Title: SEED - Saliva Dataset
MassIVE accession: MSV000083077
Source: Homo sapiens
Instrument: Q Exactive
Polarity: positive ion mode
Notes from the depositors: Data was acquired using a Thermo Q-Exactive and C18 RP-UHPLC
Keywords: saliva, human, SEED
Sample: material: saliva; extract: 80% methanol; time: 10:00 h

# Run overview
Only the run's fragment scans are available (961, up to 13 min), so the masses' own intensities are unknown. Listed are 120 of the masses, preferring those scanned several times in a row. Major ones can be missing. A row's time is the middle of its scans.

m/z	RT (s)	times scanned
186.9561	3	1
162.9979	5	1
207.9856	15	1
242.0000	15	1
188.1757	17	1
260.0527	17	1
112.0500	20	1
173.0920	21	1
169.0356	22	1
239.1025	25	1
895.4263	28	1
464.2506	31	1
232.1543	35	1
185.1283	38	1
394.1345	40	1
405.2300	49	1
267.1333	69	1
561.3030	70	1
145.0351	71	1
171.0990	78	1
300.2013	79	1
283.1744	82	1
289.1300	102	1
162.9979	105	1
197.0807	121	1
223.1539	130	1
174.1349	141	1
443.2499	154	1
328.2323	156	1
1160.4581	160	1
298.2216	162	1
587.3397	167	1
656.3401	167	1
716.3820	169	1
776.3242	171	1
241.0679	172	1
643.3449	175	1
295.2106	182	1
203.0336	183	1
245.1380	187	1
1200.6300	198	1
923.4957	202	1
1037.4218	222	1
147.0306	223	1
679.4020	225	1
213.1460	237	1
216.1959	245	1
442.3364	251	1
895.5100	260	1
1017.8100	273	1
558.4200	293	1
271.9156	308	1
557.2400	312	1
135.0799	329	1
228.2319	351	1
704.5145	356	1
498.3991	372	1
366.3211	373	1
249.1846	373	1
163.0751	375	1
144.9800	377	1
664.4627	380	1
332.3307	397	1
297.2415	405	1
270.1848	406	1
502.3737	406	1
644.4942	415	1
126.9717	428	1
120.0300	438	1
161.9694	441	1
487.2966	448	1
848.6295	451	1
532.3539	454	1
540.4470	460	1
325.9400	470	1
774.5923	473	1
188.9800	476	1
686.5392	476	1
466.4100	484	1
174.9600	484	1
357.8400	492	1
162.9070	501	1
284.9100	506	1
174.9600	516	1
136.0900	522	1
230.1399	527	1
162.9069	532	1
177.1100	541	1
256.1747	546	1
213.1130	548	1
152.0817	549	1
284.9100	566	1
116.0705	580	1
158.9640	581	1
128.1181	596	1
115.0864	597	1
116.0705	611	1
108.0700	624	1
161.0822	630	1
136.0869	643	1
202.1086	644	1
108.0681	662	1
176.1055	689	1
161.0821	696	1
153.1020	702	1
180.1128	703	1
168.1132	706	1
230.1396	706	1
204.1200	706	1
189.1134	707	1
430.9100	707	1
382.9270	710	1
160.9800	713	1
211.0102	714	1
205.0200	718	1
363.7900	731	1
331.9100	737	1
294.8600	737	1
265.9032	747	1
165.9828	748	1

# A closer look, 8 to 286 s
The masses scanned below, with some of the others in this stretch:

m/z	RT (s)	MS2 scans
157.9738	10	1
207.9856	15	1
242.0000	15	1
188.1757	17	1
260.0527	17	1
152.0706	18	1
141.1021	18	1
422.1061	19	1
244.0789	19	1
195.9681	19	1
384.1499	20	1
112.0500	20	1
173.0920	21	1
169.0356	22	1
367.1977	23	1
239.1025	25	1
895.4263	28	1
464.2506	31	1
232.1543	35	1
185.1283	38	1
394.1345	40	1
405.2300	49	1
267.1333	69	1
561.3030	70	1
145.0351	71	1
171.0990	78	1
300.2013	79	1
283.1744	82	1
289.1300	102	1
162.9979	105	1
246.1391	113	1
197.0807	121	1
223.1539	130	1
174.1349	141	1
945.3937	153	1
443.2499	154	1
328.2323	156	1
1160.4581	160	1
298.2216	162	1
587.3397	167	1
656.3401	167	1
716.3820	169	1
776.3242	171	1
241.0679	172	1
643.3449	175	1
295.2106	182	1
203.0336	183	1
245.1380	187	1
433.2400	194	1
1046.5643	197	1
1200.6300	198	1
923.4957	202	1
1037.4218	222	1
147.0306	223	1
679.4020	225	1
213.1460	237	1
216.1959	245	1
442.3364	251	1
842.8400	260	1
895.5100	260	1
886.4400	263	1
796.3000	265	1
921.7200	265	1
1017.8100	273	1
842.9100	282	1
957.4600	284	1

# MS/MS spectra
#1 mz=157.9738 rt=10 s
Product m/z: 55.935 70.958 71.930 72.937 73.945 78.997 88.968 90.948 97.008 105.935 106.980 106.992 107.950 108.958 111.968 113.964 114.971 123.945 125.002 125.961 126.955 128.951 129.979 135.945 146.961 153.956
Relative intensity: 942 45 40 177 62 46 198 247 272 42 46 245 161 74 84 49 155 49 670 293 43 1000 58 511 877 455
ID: Reads as inorganic or metal-containing ion.

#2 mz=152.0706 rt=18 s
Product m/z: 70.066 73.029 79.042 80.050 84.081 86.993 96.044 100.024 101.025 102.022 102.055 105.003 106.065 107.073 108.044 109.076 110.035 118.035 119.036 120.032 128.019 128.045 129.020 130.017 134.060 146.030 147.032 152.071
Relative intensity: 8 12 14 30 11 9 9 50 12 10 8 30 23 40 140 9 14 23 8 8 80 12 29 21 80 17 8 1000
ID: C8H10NO2+; most likely C8H9NO2 as [M+H]+. No structure assigned.
Peak assignments:
70.066 C4H8N+ (C4H2O2 lost)
73.029 C3H5O2+ (C5H5N lost)
79.042 C5H5N+•
80.050 C5H6N+ (C3H4O2 lost)
96.044 C5H6NO+ (C3H4O lost)
102.055 C4H8NO2+ (C4H2 lost)
106.065 C7H8N+ (CH2O2 lost)
107.073 C7H9N+•
108.044 C6H6NO+ (C2H4O lost)
134.060 C8H8NO+ (H2O lost)
152.071 C8H10NO2+ (precursor)

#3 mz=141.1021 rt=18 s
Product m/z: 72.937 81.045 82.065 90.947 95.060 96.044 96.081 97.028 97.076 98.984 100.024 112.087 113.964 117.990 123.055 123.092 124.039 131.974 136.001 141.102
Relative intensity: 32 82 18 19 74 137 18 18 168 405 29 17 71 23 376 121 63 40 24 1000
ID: Best ion formula, uncertain: C7H13N2O+.

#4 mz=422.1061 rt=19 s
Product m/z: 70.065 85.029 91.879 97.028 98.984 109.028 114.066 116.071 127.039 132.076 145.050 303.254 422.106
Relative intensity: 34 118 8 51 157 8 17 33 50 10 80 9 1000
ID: [M+K]+ of C14H25NO11; probably Gal.beta.1-4GlcNAc, CC(=O)NC1C(O)OC(CO)C(OC2OC(CO)C(O)C(O)C2O)C1O or a near isomer. Likely class: Organooxygen compounds. Another ion of the same compound would help confirm this.
Peak assignments:
70.065 C4H8N+
85.029 C4H5O2+
97.028 C5H5O2+
98.984 C2H4KO2+
109.028 C6H5O2+
116.071 C5H10NO2+
127.039 C6H7O3+
145.050 C6H9O4+
422.106 C14H25KNO11+ (precursor)

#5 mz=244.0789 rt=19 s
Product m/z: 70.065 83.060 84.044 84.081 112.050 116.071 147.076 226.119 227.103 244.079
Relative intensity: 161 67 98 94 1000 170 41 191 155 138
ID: The ion is C8H15NNaO6+. A better scan would help confirm this.

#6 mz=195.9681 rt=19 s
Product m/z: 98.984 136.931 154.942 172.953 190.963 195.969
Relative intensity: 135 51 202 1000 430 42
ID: Reads as inorganic or metal-containing ion. A better scan would help confirm this.

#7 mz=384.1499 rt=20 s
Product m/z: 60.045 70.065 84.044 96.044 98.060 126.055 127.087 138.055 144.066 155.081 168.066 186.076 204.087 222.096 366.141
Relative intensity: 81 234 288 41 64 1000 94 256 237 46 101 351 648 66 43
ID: Elutes with scan 4, and together they fit one molecule, C14H25NO11, as [M+K]+ there and [M+H]+ here. Gal.beta.1-4GlcNAc, CC(=O)NC1C(O)OC(CO)C(OC2OC(CO)C(O)C(O)C2O)C1O or a close isomer (C14H25NO11, [M+H]+). Likely class: Organooxygen compounds.
Peak assignments:
60.045 C2H6NO+
70.065 C4H8N+
84.044 C4H6NO+
96.044 C5H6NO+
98.060 C5H8NO+
126.055 C6H8NO2+
138.055 C7H8NO2+
144.066 C6H10NO3+
168.066 C8H10NO3+
186.076 C8H12NO4+
204.087 C8H14NO5+
222.096 C8H16NO6+
366.141 C14H24NO10+ (H2O lost)
Ranked candidates for C14H25NO11 [M+H]+:
Gal.beta.1-4GlcNAc, CC(=O)NC1C(O)OC(CO)C(OC2OC(CO)C(O)C(O)C2O)C1O (26%)
Glycan Lacto-N-biose, CC(=O)NC1C(O)OC(CO)C(O)C1OC1OC(CO)C(O)C(O)C1O (14%)
beta-Galp-(1->6)-GlcNAcp, CC(=O)NC1C(O)OC(COC2OC(CO)C(O)C(O)C2O)C(O)C1O (7%)
beta-GalpNAc-(1->2)-Galp, CC(=O)NC1C(OC2C(O)OC(CO)C(O)C2O)OC(CO)C(O)C1O (3%)
not listed (50%)

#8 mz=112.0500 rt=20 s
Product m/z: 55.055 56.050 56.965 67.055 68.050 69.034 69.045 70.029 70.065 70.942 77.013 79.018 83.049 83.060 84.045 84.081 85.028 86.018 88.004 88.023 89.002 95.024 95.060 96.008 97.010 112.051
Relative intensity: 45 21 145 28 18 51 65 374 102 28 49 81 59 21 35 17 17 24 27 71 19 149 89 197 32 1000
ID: C4H6N3O+; most likely C4H5N3O as [M+H]+. No structure assigned.

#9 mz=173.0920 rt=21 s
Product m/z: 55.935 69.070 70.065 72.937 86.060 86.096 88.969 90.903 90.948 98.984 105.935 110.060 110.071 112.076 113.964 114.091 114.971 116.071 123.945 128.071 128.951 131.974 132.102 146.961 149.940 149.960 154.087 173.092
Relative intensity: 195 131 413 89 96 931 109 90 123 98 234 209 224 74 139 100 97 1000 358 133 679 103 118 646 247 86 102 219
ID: [M+H]+ of C7H12N2O3; probably Glycyl-L-proline, NCC(=O)N1CCCC1C(=O)O or a near isomer.

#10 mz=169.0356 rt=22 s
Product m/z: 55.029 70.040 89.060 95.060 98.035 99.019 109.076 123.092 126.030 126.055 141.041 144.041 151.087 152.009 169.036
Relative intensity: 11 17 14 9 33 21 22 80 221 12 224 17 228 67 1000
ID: C5H5N4O3+; most likely C5H4N4O3 as [M+H]+. No structure assigned. A better scan would help confirm this.
Peak assignments:
55.029 C2H3N2+
98.035 C3H4N3O+ (C2HNO2 lost)
99.019 C3H3N2O2+ (C2H2N2O lost)
126.030 C4H4N3O2+ (HNCO lost)
141.041 C4H5N4O2+ (CO lost)
169.036 C5H5N4O3+ (precursor)
Ranked candidates for C5H4N4O3 [M+H]+:
Uric acid, O=c1[nH]c(=O)c2[nH]c(O)nc2[nH]1 (21%)
2,4-dihydro-1H-pyrazolo[4,3-d]pyrimidine-3,5,7-trione, O=c1[nH]c(=O)c2[nH][nH]c(=O)c2[nH]1 (3%)
not listed (76%)

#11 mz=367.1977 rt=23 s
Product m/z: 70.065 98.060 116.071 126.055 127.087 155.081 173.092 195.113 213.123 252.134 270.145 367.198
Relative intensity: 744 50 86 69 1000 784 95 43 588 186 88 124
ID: [M+H]+ of C17H26N4O5; a weak lead is NCC(=O)N1CCCC1C(=O)N1CCCC1C(=O)N1CCCC1C(=O)O or something close to it. Likely class: Polypeptides.
Peak assignments:
70.065 C4H8N+
98.060 C5H8NO+
116.071 C5H10NO2+
126.055 C6H8NO2+
127.087 C6H11N2O+
155.081 C7H11N2O2+
173.092 C7H13N2O3+
195.113 C10H15N2O2+
213.123 C10H17N2O3+
252.134 C12H18N3O3+
270.145 C12H20N3O4+ (C5H7NO lost)
367.198 C17H27N4O5+ (precursor)

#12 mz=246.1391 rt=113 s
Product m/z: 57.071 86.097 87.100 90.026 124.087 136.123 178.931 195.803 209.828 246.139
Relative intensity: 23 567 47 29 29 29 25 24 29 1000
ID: By mass alone: 124.087 C6H10N3+. No confident formula. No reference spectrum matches.

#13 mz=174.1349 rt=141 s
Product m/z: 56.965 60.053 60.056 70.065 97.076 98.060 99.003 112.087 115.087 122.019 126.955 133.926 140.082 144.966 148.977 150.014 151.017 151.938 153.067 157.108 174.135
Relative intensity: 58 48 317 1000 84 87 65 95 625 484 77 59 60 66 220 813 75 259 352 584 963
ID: C6H16N5O+; most likely C6H15N5O as [M+H]+. No structure assigned.
Peak assignments:
70.065 C4H8N+
97.076 C5H9N2+ (CH7N3O lost)
112.087 C5H10N3+ (CH6N2O lost)
115.087 C5H11N2O+ (CH5N3 lost)
157.108 C6H13N4O+ (NH3 lost)
174.135 C6H16N5O+ (precursor)
Ranked candidates for C6H15N5O [M+H]+:
2-amino-5-carbamimidamidopentanimidic acid, N=C(N)NCCCC(N)C(N)=O (39%)
2-amino-5-(hydrazinylmethylideneamino)pentanamide, NNC=NCCCC(N)C(N)=O (6%)
2-amino-4-(diaminomethylideneamino)-N-methylbutanamide, CNC(=O)C(N)CCN=C(N)N (4%)
not listed (51%)

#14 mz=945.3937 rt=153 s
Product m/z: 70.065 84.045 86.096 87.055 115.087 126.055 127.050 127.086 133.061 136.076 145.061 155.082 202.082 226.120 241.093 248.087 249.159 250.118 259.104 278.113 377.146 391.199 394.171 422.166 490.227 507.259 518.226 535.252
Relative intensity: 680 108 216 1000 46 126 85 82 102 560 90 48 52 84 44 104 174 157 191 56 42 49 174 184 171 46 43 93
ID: By mass alone: 145.061 C5H9N2O3+, 136.076 C8H10NO+, 127.086 C6H11N2O+, 127.050 C5H7N2O2+, 126.055 C6H8NO2+, 87.055 C3H7N2O+, 86.096 C5H12N+, 84.045 C4H6NO+, 70.065 C4H8N+. No confident formula. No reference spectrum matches.

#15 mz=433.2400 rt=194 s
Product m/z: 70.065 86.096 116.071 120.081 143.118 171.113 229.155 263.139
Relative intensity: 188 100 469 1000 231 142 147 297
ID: By mass alone: 120.081 C8H10N+, 116.071 C5H10NO2+, 86.096 C5H12N+, 70.065 C4H8N+. No confident formula. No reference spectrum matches.

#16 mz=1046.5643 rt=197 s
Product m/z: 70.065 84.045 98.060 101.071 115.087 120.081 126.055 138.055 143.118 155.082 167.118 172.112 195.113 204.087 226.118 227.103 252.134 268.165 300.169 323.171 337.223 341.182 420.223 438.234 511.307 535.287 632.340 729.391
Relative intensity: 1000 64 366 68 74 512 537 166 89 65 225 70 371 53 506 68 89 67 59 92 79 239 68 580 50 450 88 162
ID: By mass alone: 172.112 C12H14N+, 167.118 C9H15N2O+, 155.082 C7H11N2O2+, 138.055 C7H8NO2+, 126.055 C6H8NO2+, 120.081 C8H10N+, 115.087 C5H11N2O+, 101.071 C4H9N2O+, 98.060 C5H8NO+, 84.045 C4H6NO+, 70.065 C4H8N+. No confident formula. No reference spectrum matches.

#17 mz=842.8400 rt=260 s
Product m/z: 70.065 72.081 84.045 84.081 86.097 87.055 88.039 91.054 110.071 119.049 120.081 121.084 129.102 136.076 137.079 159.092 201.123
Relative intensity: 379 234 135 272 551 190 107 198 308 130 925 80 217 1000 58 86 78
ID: By mass alone: 159.092 C10H11N2+, 136.076 C8H10NO+, 129.102 C6H13N2O+, 120.081 C8H10N+, 110.071 C5H8N3+, 91.054 C7H7+, 88.039 C3H6NO2+, 87.055 C3H7N2O+, 86.097 C5H12N+, 84.081 C5H10N+, 84.045 C4H6NO+, 72.081 C4H10N+, 70.065 C4H8N+. No confident formula. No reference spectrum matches.

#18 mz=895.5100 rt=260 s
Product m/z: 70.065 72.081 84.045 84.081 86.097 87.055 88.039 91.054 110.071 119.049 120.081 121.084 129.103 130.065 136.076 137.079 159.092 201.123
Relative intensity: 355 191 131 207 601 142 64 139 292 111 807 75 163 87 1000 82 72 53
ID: By mass alone: 159.092 C10H11N2+, 136.076 C8H10NO+, 130.065 C9H8N+, 129.103 C6H13N2O+, 120.081 C8H10N+, 110.071 C5H8N3+, 91.054 C7H7+, 88.039 C3H6NO2+, 87.055 C3H7N2O+, 86.097 C5H12N+, 84.081 C5H10N+, 84.045 C4H6NO+, 72.081 C4H10N+, 70.065 C4H8N+. No confident formula. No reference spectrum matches.

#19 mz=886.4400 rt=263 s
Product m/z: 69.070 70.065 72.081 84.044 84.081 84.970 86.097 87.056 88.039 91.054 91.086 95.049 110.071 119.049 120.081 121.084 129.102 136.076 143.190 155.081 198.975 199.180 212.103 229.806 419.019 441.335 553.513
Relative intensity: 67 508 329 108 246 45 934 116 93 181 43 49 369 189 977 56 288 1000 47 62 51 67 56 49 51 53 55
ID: By mass alone: 136.076 C8H10NO+, 129.102 C6H13N2O+, 120.081 C8H10N+, 110.071 C5H8N3+, 91.054 C7H7+, 88.039 C3H6NO2+, 87.056 C3H7N2O+, 86.097 C5H12N+, 84.081 C5H10N+, 84.044 C4H6NO+, 72.081 C4H10N+, 70.065 C4H8N+, 69.070 C5H9+. No confident formula. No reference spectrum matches.

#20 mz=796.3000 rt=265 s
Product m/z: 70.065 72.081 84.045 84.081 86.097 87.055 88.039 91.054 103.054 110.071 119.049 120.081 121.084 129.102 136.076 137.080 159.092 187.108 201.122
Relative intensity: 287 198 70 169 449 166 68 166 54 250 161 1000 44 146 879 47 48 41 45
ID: By mass alone: 136.076 C8H10NO+, 129.102 C6H13N2O+, 120.081 C8H10N+, 110.071 C5H8N3+, 103.054 C8H7+, 91.054 C7H7+, 88.039 C3H6NO2+, 87.055 C3H7N2O+, 86.097 C5H12N+, 84.081 C5H10N+, 84.045 C4H6NO+, 72.081 C4H10N+, 70.065 C4H8N+. No confident formula. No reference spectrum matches.

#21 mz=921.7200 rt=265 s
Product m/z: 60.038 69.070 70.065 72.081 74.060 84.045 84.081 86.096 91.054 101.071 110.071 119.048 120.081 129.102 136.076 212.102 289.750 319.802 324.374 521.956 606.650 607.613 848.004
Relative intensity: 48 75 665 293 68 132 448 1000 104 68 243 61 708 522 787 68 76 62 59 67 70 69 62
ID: By mass alone: 136.076 C8H10NO+, 129.102 C6H13N2O+, 120.081 C8H10N+, 110.071 C5H8N3+, 101.071 C4H9N2O+, 91.054 C7H7+, 86.096 C5H12N+, 84.081 C5H10N+, 84.045 C4H6NO+, 74.060 C3H8NO+, 72.081 C4H10N+, 70.065 C4H8N+, 69.070 C5H9+. No confident formula. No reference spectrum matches.

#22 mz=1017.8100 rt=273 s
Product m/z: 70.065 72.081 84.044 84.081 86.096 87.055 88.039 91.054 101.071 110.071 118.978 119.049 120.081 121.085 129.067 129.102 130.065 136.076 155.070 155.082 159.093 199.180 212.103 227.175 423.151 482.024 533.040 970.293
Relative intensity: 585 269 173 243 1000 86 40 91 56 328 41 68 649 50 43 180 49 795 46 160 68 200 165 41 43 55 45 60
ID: By mass alone: 155.082 C7H11N2O2+, 136.076 C8H10NO+, 129.102 C6H13N2O+, 120.081 C8H10N+, 110.071 C5H8N3+, 101.071 C4H9N2O+, 91.054 C7H7+, 87.055 C3H7N2O+, 86.096 C5H12N+, 84.081 C5H10N+, 84.044 C4H6NO+, 72.081 C4H10N+, 70.065 C4H8N+. No confident formula. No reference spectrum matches.

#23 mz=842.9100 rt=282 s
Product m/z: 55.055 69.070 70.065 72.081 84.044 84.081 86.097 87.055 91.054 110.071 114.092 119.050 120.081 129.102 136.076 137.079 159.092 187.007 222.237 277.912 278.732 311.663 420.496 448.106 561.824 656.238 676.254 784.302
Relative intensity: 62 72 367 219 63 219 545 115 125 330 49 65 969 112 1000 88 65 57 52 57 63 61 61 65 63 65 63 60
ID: By mass alone: 159.092 C10H11N2+, 136.076 C8H10NO+, 129.102 C6H13N2O+, 120.081 C8H10N+, 110.071 C5H8N3+, 91.054 C7H7+, 87.055 C3H7N2O+, 86.097 C5H12N+, 84.081 C5H10N+, 84.044 C4H6NO+, 72.081 C4H10N+, 70.065 C4H8N+, 69.070 C5H9+, 55.055 C4H7+. No confident formula. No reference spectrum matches.

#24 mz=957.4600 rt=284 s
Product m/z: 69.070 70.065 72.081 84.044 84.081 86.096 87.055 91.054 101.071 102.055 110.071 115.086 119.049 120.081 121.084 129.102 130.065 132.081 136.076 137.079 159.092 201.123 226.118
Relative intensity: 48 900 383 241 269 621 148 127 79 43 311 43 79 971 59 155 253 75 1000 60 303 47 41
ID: Best ion formula, uncertain: C51H61N10O9+.
Peak assignments:
69.070 C5H9+
70.065 C4H8N+
72.081 C4H10N+
84.044 C4H6NO+
84.081 C5H10N+
86.096 C5H12N+
87.055 C3H7N2O+
91.054 C7H7+
101.071 C4H9N2O+
102.055 C4H8NO2+
110.071 C5H8N3+
115.086 C5H11N2O+
119.049 C8H7O+
120.081 C8H10N+
129.102 C6H13N2O+
130.065 C9H8N+
132.081 C9H10N+
136.076 C8H10NO+
159.092 C10H11N2+
201.123 C9H17N2O3+
226.118 C10H16N3O3+

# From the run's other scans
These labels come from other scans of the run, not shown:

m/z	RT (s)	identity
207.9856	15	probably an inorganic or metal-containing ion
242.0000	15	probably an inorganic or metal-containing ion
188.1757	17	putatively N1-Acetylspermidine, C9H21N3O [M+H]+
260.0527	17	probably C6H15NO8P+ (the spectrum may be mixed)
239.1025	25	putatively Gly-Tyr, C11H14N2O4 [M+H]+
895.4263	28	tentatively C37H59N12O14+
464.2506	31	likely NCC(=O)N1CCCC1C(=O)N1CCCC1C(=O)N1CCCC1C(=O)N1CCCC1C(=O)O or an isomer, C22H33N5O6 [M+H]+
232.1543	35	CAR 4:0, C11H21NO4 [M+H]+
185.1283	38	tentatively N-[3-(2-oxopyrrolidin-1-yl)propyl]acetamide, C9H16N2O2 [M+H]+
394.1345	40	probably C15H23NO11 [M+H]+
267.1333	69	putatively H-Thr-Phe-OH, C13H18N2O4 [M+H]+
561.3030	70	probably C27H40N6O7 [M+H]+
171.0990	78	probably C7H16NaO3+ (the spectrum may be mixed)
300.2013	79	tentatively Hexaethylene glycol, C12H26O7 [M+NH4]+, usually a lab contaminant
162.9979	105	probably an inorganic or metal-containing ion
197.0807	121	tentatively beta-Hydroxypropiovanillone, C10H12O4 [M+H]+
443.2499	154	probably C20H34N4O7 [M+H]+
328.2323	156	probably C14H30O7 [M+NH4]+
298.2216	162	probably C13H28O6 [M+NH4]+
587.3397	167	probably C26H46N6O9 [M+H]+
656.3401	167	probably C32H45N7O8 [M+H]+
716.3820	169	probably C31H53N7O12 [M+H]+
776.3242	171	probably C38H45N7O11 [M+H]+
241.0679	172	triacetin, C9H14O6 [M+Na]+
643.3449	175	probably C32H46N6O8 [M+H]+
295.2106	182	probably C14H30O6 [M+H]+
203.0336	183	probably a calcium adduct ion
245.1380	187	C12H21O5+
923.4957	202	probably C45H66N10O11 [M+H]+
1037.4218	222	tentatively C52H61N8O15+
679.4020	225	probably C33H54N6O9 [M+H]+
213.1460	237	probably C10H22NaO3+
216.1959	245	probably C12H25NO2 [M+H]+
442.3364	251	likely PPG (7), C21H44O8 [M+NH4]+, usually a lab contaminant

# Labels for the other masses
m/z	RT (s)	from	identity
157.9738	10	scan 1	probably an inorganic or metal-containing ion
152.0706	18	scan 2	probably C8H9NO2 [M+H]+
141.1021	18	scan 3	tentatively C7H13N2O+
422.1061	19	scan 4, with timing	probably [M+K]+ of the molecule that gives 384.1499 (Gal.beta.1-4GlcNAc or an isomer)
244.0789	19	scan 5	probably C8H15NNaO6+
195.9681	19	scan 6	probably an inorganic or metal-containing ion
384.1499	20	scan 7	Gal.beta.1-4GlcNAc or an isomer, C14H25NO11 [M+H]+
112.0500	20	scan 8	probably C4H5N3O [M+H]+
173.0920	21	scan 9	likely Glycyl-L-proline or an isomer, C7H12N2O3 [M+H]+
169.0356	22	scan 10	probably C5H4N4O3 [M+H]+
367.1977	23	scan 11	tentatively NCC(=O)N1CCCC1C(=O)N1CCCC1C(=O)N1CCCC1C(=O)O or an isomer, C17H26N4O5 [M+H]+
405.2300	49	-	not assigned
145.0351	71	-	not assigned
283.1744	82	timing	probably [M+H]+ of the molecule that gives 300.2013 (tentatively Hexaethylene glycol), usually a lab contaminant
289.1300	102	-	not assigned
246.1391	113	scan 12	not assigned
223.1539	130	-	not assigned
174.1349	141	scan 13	probably C6H15N5O [M+H]+
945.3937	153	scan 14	not assigned
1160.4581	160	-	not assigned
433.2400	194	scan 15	not assigned
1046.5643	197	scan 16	not assigned
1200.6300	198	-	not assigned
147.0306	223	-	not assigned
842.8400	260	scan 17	not assigned
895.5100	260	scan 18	not assigned
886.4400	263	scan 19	not assigned
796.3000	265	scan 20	not assigned
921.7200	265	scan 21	not assigned
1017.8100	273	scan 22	not assigned
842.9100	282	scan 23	not assigned
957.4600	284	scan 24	tentatively C51H61N10O9+

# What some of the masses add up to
- At 20 s, 2 masses probably come from one molecule, Gal.beta.1-4GlcNAc or an isomer (C14H25NO11): 384.1499 [M+H]+ and 422.1061 [M+K]+.
- At 79 s, 2 masses probably come from one molecule, tentatively Hexaethylene glycol (C12H26O7), usually a lab contaminant: 300.2013 [M+NH4]+ and 283.1744 [M+H]+.